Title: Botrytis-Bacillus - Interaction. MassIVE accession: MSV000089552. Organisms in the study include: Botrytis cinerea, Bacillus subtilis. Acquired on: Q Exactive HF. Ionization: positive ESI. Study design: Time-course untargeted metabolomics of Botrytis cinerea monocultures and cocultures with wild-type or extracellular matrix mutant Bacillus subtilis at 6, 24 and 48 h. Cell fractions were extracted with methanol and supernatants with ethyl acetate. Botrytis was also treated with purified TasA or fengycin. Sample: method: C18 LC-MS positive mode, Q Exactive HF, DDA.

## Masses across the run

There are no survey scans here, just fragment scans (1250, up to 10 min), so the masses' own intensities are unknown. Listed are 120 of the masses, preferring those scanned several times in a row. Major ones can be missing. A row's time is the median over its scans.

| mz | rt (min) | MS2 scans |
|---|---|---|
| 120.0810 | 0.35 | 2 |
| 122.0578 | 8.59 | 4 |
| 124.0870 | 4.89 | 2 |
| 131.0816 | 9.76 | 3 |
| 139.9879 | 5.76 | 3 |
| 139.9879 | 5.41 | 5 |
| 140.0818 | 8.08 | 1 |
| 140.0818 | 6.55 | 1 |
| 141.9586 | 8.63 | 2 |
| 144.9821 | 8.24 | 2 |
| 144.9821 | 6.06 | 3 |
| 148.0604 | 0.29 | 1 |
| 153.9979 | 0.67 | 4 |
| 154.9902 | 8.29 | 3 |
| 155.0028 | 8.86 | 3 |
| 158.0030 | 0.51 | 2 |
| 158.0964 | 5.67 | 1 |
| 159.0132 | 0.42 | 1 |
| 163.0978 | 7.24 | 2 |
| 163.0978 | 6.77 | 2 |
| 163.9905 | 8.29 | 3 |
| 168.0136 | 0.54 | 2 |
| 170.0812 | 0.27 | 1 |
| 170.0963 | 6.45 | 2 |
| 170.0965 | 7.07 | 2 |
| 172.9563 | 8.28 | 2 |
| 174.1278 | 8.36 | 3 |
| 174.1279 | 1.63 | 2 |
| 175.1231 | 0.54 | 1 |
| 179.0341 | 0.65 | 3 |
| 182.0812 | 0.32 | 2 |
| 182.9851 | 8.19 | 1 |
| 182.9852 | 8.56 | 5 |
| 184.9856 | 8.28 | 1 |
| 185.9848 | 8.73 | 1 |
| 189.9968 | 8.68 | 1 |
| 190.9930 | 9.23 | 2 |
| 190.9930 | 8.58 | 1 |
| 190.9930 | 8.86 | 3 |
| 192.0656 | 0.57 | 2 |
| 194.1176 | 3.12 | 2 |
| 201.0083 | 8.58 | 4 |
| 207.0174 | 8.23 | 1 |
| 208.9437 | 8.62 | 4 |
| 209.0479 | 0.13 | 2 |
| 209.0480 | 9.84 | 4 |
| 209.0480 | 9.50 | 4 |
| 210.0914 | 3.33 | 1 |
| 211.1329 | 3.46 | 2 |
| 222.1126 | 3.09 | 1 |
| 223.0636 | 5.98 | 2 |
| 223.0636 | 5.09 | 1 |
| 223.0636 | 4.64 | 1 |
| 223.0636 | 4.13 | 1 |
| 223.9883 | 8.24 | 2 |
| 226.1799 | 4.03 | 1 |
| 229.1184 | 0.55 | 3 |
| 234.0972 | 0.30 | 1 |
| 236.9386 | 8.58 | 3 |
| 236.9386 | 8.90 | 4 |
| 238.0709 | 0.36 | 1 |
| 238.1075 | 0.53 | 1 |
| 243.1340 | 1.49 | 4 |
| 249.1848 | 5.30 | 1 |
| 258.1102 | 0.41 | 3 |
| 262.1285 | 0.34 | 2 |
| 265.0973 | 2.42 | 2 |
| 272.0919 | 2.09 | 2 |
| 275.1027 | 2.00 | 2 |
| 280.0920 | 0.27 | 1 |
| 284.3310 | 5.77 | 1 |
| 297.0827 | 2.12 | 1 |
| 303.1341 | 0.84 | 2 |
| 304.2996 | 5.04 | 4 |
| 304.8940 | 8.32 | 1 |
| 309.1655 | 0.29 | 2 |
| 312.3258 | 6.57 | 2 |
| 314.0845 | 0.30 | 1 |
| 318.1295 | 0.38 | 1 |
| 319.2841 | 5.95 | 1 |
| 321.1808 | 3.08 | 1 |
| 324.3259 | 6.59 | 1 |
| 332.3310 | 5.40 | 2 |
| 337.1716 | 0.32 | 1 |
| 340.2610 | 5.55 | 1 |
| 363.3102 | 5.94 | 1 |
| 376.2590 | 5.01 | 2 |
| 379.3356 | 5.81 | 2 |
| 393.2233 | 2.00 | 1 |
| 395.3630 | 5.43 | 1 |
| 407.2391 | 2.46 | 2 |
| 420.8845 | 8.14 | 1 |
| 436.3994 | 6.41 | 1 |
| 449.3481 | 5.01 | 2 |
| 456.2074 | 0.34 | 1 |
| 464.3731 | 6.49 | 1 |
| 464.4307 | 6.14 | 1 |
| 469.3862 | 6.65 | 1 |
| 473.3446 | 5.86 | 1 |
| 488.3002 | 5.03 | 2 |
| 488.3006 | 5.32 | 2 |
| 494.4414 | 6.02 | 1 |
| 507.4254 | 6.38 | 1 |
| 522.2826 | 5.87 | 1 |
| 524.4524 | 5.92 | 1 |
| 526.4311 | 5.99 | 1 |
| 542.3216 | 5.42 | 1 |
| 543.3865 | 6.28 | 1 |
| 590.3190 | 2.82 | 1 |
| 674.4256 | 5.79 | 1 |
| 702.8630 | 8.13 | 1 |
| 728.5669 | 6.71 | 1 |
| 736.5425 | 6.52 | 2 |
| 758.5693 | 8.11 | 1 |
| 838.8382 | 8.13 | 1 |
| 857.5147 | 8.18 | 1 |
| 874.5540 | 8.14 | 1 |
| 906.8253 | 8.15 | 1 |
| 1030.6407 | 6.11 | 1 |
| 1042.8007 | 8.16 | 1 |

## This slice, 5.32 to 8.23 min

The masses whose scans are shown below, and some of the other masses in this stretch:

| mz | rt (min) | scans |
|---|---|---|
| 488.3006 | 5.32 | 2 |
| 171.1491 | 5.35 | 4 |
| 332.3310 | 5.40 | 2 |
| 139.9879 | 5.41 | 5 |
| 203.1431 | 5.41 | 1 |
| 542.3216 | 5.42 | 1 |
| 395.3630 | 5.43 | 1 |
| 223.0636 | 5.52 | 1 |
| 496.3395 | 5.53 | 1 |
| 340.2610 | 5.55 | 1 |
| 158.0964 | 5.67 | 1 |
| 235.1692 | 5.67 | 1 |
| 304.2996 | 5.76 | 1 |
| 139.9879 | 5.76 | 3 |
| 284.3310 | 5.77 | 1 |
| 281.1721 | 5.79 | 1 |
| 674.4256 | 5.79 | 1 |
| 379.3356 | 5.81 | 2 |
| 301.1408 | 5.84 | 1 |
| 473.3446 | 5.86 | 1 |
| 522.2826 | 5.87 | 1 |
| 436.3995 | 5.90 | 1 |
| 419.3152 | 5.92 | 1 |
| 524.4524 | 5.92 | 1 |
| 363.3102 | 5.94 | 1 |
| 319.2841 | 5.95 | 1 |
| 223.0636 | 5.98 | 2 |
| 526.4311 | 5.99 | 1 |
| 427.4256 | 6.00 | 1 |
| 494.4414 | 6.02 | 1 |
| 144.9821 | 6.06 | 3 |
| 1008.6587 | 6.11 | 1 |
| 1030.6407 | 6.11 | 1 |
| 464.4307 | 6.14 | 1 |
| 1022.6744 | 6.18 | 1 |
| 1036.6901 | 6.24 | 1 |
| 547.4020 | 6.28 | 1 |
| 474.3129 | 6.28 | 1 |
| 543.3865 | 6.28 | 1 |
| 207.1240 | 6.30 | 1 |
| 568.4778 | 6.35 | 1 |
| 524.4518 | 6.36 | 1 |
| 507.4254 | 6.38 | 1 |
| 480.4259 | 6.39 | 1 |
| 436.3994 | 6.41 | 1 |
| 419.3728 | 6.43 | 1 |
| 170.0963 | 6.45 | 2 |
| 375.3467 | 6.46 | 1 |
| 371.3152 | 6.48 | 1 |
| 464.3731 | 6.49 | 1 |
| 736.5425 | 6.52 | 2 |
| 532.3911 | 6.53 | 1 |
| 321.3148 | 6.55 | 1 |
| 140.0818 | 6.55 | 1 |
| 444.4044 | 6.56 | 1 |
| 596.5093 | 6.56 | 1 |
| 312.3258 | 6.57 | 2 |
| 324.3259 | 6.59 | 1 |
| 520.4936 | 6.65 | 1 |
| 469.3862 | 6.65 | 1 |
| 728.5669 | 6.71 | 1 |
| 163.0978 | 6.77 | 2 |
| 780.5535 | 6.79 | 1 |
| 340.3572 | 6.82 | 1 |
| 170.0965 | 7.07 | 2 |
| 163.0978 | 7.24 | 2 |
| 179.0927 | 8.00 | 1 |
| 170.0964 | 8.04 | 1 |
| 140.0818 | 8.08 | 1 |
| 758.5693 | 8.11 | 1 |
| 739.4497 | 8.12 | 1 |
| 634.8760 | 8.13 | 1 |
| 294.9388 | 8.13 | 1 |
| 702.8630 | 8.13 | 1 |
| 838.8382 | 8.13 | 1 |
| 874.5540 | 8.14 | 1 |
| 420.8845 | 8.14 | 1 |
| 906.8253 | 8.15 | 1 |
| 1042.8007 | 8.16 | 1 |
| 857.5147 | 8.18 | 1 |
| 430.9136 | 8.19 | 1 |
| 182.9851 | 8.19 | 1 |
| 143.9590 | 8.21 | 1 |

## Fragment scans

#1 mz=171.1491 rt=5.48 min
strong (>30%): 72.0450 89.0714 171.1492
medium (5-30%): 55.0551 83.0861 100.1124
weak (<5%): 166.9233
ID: Ion C9H19N2O+, likely [M+H]+ of C9H18N2O; structure open.
Assigned peaks: 171.1492: precursor; 100.1124: C6H14N+ (loss of C3H5NO); 89.0714: C3H9N2O+ (loss of C6H10); 83.0861: C6H11+ (loss of C3H8N2O); 72.0450: C3H6NO+ (loss of C6H13N); 55.0551: C4H7+
Chance of each structure for C9H18N2O [M+H]+: 3-Cyclohexyl-1,1-dimethylurea, CN(C)C(=O)NC1CCCCC1, p=0.28; none of these, p=0.72

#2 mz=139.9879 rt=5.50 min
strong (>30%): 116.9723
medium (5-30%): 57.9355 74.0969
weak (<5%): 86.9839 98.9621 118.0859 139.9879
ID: Likely inorganic or metal-containing ion. A better scan would help confirm this.

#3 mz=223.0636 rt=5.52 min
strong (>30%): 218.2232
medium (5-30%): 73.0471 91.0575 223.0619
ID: Likely metal adduct ion. A better scan would help confirm this.

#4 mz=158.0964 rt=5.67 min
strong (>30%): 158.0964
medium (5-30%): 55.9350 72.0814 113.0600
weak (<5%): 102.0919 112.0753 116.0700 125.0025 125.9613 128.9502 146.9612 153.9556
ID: Tentative composition C11H12N+. Possibly formed in the source.

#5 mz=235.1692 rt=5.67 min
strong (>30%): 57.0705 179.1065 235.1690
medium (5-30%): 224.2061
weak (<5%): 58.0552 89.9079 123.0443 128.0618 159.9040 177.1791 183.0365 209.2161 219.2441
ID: [M+H]+ of C15H22O2, probably 3,5-Ditert-butyl-4-hydroxybenzaldehyde, CC(C)(C)c1cc(C=O)cc(C(C)(C)C)c1O.
Assigned peaks: 235.1690: precursor; 179.1065: C11H15O2+ (loss of C4H8); 123.0443: C7H7O2+; 57.0705: C4H9+
Chance of each structure for C15H22O2 [M+H]+: 3,5-Ditert-butyl-4-hydroxybenzaldehyde, CC(C)(C)c1cc(C=O)cc(C(C)(C)C)c1O, p=0.87; 3,5-Di-tert-butylsalicylaldehyde, CC(C)(C)c1cc(C=O)c(O)c(C(C)(C)C)c1, p=0.06; none of these, p=0.07

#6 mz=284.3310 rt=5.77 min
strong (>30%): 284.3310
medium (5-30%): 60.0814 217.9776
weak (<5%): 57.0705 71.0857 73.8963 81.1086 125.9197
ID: Composition C19H42N+; not identified further.

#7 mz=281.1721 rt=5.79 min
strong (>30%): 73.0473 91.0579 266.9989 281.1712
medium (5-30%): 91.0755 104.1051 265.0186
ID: Likely siloxane background ion.

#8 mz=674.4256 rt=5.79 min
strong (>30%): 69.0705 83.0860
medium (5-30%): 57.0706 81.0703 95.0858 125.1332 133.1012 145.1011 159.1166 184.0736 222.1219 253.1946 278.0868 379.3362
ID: Fragments with one fitting formula: 145.1011 C11H13+, 133.1012 C10H13+, 125.1332 C9H17+, 95.0858 C7H11+, 83.0860 C6H11+, 81.0703 C6H9+. No confident formula. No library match.

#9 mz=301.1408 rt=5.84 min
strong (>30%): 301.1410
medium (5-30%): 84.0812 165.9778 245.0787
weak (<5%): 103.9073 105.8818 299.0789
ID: Losses from the precursor: C4H8 to 245.0787. Fragments with one fitting formula: 84.0812 C5H10N+. Possible markers: 84.0812 (lysine or pipecolate immonium). No confident formula. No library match.

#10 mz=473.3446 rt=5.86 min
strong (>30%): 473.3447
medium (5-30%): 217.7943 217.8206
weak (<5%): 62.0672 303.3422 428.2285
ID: Tentative composition C24H50NaO7+. This ion alone may not settle the call.

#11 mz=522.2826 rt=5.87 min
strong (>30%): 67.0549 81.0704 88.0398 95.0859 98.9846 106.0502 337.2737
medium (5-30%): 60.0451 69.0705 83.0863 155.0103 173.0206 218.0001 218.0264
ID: Tentatively the lipid LPS 18:2 (C24H44NO9P, [M+H]+).
Assigned peaks: 337.2737: C21H37O3+; 173.0206: C3H10O6P+; 155.0103: C3H8O5P+; 106.0502: C3H8NO3+; 98.9846: H4O4P+; 95.0859: C7H11+; 88.0398: C3H6NO2+; 83.0863: C6H11+; 81.0704: C6H9+; 69.0705: C5H9+; 67.0549: C5H7+; 60.0451: C2H6NO+

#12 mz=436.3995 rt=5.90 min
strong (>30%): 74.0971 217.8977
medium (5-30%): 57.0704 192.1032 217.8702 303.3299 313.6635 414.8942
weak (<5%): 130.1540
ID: Fragments with one fitting formula: 74.0971 C4H12N+, 57.0704 C4H9+. No confident formula. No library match.

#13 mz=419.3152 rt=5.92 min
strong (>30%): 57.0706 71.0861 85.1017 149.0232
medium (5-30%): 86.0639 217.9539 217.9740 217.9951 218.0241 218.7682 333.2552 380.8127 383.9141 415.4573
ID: Ion C26H43O4+, likely [M+H]+ of C26H42O4; structure open. Class: Benzene and substituted derivatives. A better scan would help confirm this.
Assigned peaks: 149.0232: C8H5O3+; 85.1017: C6H13+; 71.0861: C5H11+; 57.0706: C4H9+

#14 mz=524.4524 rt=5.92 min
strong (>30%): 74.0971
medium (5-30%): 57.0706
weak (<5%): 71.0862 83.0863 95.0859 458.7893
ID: Composition C28H62NO7+; not identified further. A better scan would help confirm this.
Assigned peaks: 95.0859: C7H11+; 71.0862: C5H11+; 57.0706: C4H9+

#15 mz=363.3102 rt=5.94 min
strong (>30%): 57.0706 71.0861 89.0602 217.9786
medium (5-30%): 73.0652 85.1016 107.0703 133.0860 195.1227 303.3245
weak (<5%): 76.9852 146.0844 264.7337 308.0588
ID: Likely 3,6,9,12-Tetraoxatetracosan-1-ol, CCCCCCCCCCCCOCCOCCOCCOCCO or a close isomer (C20H42O5, [M+H]+).
Assigned peaks: 195.1227: C8H19O5+; 107.0703: C4H11O3+; 85.1016: C6H13+; 73.0652: C4H9O+; 71.0861: C5H11+; 57.0706: C4H9+

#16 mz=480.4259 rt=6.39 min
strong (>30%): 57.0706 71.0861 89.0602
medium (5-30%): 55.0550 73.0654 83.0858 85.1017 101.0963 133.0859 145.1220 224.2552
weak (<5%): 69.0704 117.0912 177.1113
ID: [M+NH4]+ of C26H54O6; a weak lead is CCCCCCCCCCCCOCCOCCOCCOCCOCCOCCCC or something close to it.
Assigned peaks: 145.1220: C8H17O2+; 117.0912: C6H13O2+; 101.0963: C6H13O+; 85.1017: C6H13+; 83.0858: C6H11+; 73.0654: C4H9O+; 71.0861: C5H11+; 69.0704: C5H9+; 57.0706: C4H9+; 55.0550: C4H7+

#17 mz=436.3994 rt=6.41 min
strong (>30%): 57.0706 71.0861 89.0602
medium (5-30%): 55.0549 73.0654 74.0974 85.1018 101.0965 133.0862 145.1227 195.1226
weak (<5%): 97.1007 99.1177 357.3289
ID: [M+NH4]+ of C24H50O5; a weak lead is 1-[2-[2-[2-(2-butoxyethoxy)ethoxy]ethoxy]ethoxy]dodecane, CCCCCCCCCCCCOCCOCCOCCOCCOCCCC or something close to it. Class: Organooxygen compounds.
Assigned peaks: 195.1226: C8H19O5+; 145.1227: C8H17O2+; 101.0965: C6H13O+; 99.1177: C7H15+; 97.1007: C7H13+; 85.1018: C6H13+; 73.0654: C4H9O+; 71.0861: C5H11+; 57.0706: C4H9+; 55.0549: C4H7+

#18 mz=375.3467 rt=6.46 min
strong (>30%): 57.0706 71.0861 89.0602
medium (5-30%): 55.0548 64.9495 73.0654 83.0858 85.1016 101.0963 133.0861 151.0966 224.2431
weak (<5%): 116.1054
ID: [M+H]+ of C22H46O4; a weak lead is 1-[2-[2-(2-butoxyethoxy)ethoxy]ethoxy]dodecane, CCCCCCCCCCCCOCCOCCOCCOCCCC or something close to it.
Assigned peaks: 151.0966: C6H15O4+; 101.0963: C6H13O+; 85.1016: C6H13+; 83.0858: C6H11+; 73.0654: C4H9O+; 71.0861: C5H11+; 57.0706: C4H9+; 55.0548: C4H7+

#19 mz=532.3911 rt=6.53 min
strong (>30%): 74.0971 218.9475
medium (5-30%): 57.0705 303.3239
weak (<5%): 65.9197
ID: Composition C32H55NO3P+; not identified further. A better scan would help confirm this.
Assigned peaks: 57.0705: C4H9+

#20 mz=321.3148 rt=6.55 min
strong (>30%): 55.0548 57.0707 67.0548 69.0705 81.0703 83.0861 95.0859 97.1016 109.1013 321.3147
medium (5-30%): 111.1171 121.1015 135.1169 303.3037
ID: Ion C22H41O+, likely [M+H-H2O]+ of C22H42O2; structure open. Class: Fatty Acyls.
Assigned peaks: 321.3147: precursor; 135.1169: C10H15+; 121.1015: C9H13+; 111.1171: C8H15+; 109.1013: C8H13+; 97.1016: C7H13+; 95.0859: C7H11+; 83.0861: C6H11+; 81.0703: C6H9+; 69.0705: C5H9+; 67.0548: C5H7+; 57.0707: C4H9+; 55.0548: C4H7+

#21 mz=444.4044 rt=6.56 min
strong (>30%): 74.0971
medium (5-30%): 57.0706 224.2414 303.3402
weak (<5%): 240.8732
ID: Composition C26H54NO4+; not identified further. A better scan would help confirm this.
Assigned peaks: 74.0971: C4H12N+; 57.0706: C4H9+
Chance of each structure for C26H53NO4 [M+H]+: (1-hydroxy-3-octadecoxypropan-2-yl) N-butylcarbamate, CCCCCCCCCCCCCCCCCCOCC(CO)OC(=O)NCCCC, p=0.18; none of these, p=0.82

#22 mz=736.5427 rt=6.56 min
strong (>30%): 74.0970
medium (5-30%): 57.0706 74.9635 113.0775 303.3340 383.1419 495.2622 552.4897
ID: Tentative composition C51H71NNaO+. A better scan would help confirm this.
Assigned peaks: 383.1419: C27H20NaO+; 74.0970: C4H12N+; 57.0706: C4H9+

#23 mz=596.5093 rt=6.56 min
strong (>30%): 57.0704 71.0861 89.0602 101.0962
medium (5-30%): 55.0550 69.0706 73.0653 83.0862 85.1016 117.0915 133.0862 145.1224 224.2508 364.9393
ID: Ion C32H70NO8+, likely [M+NH4]+ of C32H66O8; structure open.
Assigned peaks: 145.1224: C8H17O2+; 117.0915: C6H13O2+; 101.0962: C6H13O+; 85.1016: C6H13+; 83.0862: C6H11+; 73.0653: C4H9O+; 71.0861: C5H11+; 69.0706: C5H9+; 57.0704: C4H9+; 55.0550: C4H7+
Chance of each structure for C32H66O8 [M+NH4]+: CCCCCCCCCCCCCCCCCCOCCOCCOCCOCCOCCOCCOCCO, p=0.49; none of these, p=0.51

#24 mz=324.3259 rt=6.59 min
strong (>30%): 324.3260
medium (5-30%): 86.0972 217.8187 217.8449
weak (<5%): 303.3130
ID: Ion C21H42NO+, likely [M+H]+ of C21H41NO; structure open.

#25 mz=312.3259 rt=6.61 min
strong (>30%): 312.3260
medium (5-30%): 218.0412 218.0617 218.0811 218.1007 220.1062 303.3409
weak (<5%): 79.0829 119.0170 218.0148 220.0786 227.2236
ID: Tentative composition C20H42NO+. A better scan would help confirm this.

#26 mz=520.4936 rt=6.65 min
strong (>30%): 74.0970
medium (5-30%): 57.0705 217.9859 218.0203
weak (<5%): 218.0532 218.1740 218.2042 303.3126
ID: Fragments with one fitting formula: 74.0970 C4H12N+, 57.0705 C4H9+. No confident formula. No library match.

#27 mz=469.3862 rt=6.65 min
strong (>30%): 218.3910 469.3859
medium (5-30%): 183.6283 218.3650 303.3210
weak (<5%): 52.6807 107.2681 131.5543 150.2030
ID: Composition C26H54NaO5+; not identified further. This ion alone may not settle the call.

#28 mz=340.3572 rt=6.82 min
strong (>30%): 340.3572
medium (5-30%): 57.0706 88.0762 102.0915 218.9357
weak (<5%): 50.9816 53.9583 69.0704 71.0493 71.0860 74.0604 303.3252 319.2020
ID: Ion C22H46NO+, likely [M+H]+ of C22H45NO; structure open.
Assigned peaks: 340.3572: precursor; 102.0915: C5H12NO+; 88.0762: C4H10NO+; 74.0604: C3H8NO+; 71.0860: C5H11+; 71.0493: C4H7O+; 69.0704: C5H9+; 57.0706: C4H9+
Chance of each structure for C22H45NO [M+H]+: Docosanamide, CCCCCCCCCCCCCCCCCCCCCC(N)=O, p=0.39; 4-octadecylmorpholine, CCCCCCCCCCCCCCCCCCN1CCOCC1, p=0.06; none of these, p=0.55

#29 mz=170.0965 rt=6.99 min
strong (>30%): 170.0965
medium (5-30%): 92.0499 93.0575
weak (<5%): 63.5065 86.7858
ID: Composition C12H12N+; not identified further.
Assigned peaks: 170.0965: precursor; 93.0575: C6H7N+•; 92.0499: C6H6N+ (loss of C6H6)

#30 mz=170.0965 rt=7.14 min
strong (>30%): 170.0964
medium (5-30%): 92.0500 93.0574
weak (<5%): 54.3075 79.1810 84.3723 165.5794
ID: Composition C12H12N+; not identified further.
Assigned peaks: 170.0964: precursor; 93.0574: C6H7N+•; 92.0500: C6H6N+ (loss of C6H6)

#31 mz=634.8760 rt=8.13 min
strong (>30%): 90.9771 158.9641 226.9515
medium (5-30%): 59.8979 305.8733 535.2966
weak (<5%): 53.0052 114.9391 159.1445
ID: Likely salt cluster ion.

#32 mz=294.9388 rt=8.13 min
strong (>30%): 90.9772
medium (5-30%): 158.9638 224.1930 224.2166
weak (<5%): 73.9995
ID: Likely salt cluster ion.

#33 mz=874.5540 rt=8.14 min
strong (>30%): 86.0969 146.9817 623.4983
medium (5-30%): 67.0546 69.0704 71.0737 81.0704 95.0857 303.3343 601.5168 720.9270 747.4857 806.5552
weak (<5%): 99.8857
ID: Fragments with one fitting formula: 95.0857 C7H11+, 86.0969 C5H12N+, 81.0704 C6H9+, 69.0704 C5H9+, 67.0546 C5H7+. Possible markers: 86.0969 (leucine or isoleucine immonium). No confident formula. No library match.

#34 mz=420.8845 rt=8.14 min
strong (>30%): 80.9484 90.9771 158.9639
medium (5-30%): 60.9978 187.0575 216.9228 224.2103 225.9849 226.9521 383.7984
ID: Likely inorganic or metal-containing ion.

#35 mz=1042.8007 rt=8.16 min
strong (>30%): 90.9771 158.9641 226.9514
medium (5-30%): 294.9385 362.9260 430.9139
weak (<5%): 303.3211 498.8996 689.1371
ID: Likely salt cluster ion.

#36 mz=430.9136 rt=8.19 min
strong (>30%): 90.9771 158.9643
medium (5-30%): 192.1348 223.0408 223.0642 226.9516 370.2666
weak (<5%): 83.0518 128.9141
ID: Likely salt cluster ion.

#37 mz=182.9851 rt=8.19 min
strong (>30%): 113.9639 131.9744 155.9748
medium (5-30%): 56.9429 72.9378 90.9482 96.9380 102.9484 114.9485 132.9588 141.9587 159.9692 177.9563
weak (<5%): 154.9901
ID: Likely inorganic or metal-containing ion.

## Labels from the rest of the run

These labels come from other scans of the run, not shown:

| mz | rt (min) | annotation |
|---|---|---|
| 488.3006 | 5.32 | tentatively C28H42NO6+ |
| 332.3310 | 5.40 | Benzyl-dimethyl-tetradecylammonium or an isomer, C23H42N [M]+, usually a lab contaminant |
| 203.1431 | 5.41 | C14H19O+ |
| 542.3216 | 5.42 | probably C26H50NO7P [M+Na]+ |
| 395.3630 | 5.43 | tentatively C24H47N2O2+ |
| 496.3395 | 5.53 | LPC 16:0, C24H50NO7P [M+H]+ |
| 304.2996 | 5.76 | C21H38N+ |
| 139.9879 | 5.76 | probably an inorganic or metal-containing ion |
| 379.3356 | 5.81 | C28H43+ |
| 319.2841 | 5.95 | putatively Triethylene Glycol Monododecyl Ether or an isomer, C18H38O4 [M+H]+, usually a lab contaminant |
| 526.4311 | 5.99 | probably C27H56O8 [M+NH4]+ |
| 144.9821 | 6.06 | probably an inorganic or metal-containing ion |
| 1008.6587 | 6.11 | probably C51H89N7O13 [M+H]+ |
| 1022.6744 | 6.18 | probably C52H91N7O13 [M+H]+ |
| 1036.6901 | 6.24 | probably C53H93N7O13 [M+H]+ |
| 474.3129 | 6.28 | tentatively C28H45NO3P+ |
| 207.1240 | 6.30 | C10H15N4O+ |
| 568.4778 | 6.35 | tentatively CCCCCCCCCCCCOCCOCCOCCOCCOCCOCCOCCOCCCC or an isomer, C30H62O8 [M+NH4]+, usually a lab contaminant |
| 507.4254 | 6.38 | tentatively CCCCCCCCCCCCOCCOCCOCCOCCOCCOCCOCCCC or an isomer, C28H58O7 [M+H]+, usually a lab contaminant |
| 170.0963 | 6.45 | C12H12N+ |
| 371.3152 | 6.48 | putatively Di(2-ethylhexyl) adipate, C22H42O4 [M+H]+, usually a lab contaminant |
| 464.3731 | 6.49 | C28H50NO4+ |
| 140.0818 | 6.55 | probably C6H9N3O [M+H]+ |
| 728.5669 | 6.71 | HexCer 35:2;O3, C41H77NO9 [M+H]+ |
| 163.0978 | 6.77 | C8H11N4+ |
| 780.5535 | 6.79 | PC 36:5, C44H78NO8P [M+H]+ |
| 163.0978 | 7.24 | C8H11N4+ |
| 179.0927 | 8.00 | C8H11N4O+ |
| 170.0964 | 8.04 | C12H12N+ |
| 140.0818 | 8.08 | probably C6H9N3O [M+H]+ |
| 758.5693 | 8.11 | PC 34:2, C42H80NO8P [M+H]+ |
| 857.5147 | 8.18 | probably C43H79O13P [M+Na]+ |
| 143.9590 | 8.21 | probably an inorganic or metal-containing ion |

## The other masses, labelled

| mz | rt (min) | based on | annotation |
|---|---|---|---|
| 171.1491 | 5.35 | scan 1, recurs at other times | probably C9H18N2O [M+H]+ (perhaps background, or a peak's tail) |
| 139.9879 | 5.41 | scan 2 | probably an inorganic or metal-containing ion |
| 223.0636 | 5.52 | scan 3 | probably a metal adduct ion |
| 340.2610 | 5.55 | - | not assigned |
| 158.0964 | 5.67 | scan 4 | tentatively C11H12N+ |
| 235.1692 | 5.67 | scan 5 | likely 3,5-Ditert-butyl-4-hydroxybenzaldehyde, C15H22O2 [M+H]+, usually a lab contaminant |
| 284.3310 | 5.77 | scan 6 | probably C19H42N+ |
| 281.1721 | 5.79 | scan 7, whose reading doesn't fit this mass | not assigned |
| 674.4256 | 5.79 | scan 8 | not assigned |
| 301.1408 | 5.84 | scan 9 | not assigned |
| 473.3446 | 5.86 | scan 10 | tentatively C24H50NaO7+ |
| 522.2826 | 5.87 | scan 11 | tentatively LPS 18:2, C24H44NO9P [M+H]+ |
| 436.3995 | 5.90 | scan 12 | not assigned |
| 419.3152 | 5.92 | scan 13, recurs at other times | probably C26H42O4 [M+H]+ (perhaps background, or a peak's tail) |
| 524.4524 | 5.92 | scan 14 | probably C28H62NO7+ |
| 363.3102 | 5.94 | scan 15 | likely 3,6,9,12-Tetraoxatetracosan-1-ol or an isomer, C20H42O5 [M+H]+, usually a lab contaminant |
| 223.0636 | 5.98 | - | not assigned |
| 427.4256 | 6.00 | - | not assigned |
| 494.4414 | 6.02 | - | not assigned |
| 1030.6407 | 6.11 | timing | probably [M+Na]+ of the molecule that gives 1008.6587 (C51H89N7O13) |
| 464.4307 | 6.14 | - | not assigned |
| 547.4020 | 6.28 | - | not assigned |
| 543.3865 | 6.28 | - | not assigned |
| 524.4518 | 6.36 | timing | probably [M+NH4]+ of the molecule that gives 507.4254 (tentatively CCCCCCCCCCCCOCCOCCOCCOCCOCCOCCOCCCC or an isomer), usually a lab contaminant |
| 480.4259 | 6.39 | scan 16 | tentatively CCCCCCCCCCCCOCCOCCOCCOCCOCCOCCCC or an isomer, C26H54O6 [M+NH4]+, usually a lab contaminant |
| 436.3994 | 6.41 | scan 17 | tentatively 1-[2-[2-[2-(2-butoxyethoxy)ethoxy]ethoxy]ethoxy]dodecane or an isomer, C24H50O5 [M+NH4]+, usually a lab contaminant |
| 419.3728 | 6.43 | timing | probably [M+H]+ of the molecule that gives 436.3994 (C24H50O5), usually a lab contaminant |
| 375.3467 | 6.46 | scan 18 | tentatively 1-[2-[2-(2-butoxyethoxy)ethoxy]ethoxy]dodecane or an isomer, C22H46O4 [M+H]+, usually a lab contaminant |
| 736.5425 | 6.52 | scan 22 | tentatively C51H71NNaO+ |
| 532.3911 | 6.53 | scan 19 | probably C32H55NO3P+ |
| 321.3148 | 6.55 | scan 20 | probably C22H42O2 [M+H-H2O]+ |
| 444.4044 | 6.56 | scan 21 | probably C26H54NO4+ |
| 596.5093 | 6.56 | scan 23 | probably C32H66O8 [M+NH4]+ |
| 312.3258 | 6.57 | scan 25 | tentatively C20H42NO+ |
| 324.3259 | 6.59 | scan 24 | probably C21H41NO [M+H]+ |
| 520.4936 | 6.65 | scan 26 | not assigned |
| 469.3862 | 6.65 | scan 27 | probably C26H54NaO5+ |
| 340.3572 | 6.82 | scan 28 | probably C22H45NO [M+H]+ |
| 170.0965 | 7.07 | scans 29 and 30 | C12H12N+ |
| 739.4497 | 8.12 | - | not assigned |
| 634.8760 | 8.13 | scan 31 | probably a salt cluster ion |
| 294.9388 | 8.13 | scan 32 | probably a salt cluster ion |
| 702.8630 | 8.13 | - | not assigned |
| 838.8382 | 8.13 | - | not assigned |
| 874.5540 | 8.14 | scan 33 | not assigned |
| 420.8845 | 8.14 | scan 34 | probably an inorganic or metal-containing ion |
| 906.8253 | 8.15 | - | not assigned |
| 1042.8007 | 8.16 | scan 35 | probably a salt cluster ion |
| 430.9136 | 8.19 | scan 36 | probably a salt cluster ion |
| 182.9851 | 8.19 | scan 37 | probably an inorganic or metal-containing ion |

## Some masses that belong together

- At 6.11 min, 2 masses probably come from one molecule, C51H89N7O13: 1008.6587 [M+H]+ and 1030.6407 [M+Na]+.
- At 6.38 min, 2 masses probably come from one molecule, tentatively CCCCCCCCCCCCOCCOCCOCCOCCOCCOCCOCCCC or an isomer (C28H58O7), usually a lab contaminant: 507.4254 [M+H]+ and 524.4518 [M+NH4]+.
- At 6.41 min, 2 masses probably come from one molecule, tentatively 1-[2-[2-[2-(2-butoxyethoxy)ethoxy]ethoxy]ethoxy]dodecane or an isomer (C24H50O5), usually a lab contaminant: 436.3994 [M+NH4]+ and 419.3728 [M+H]+.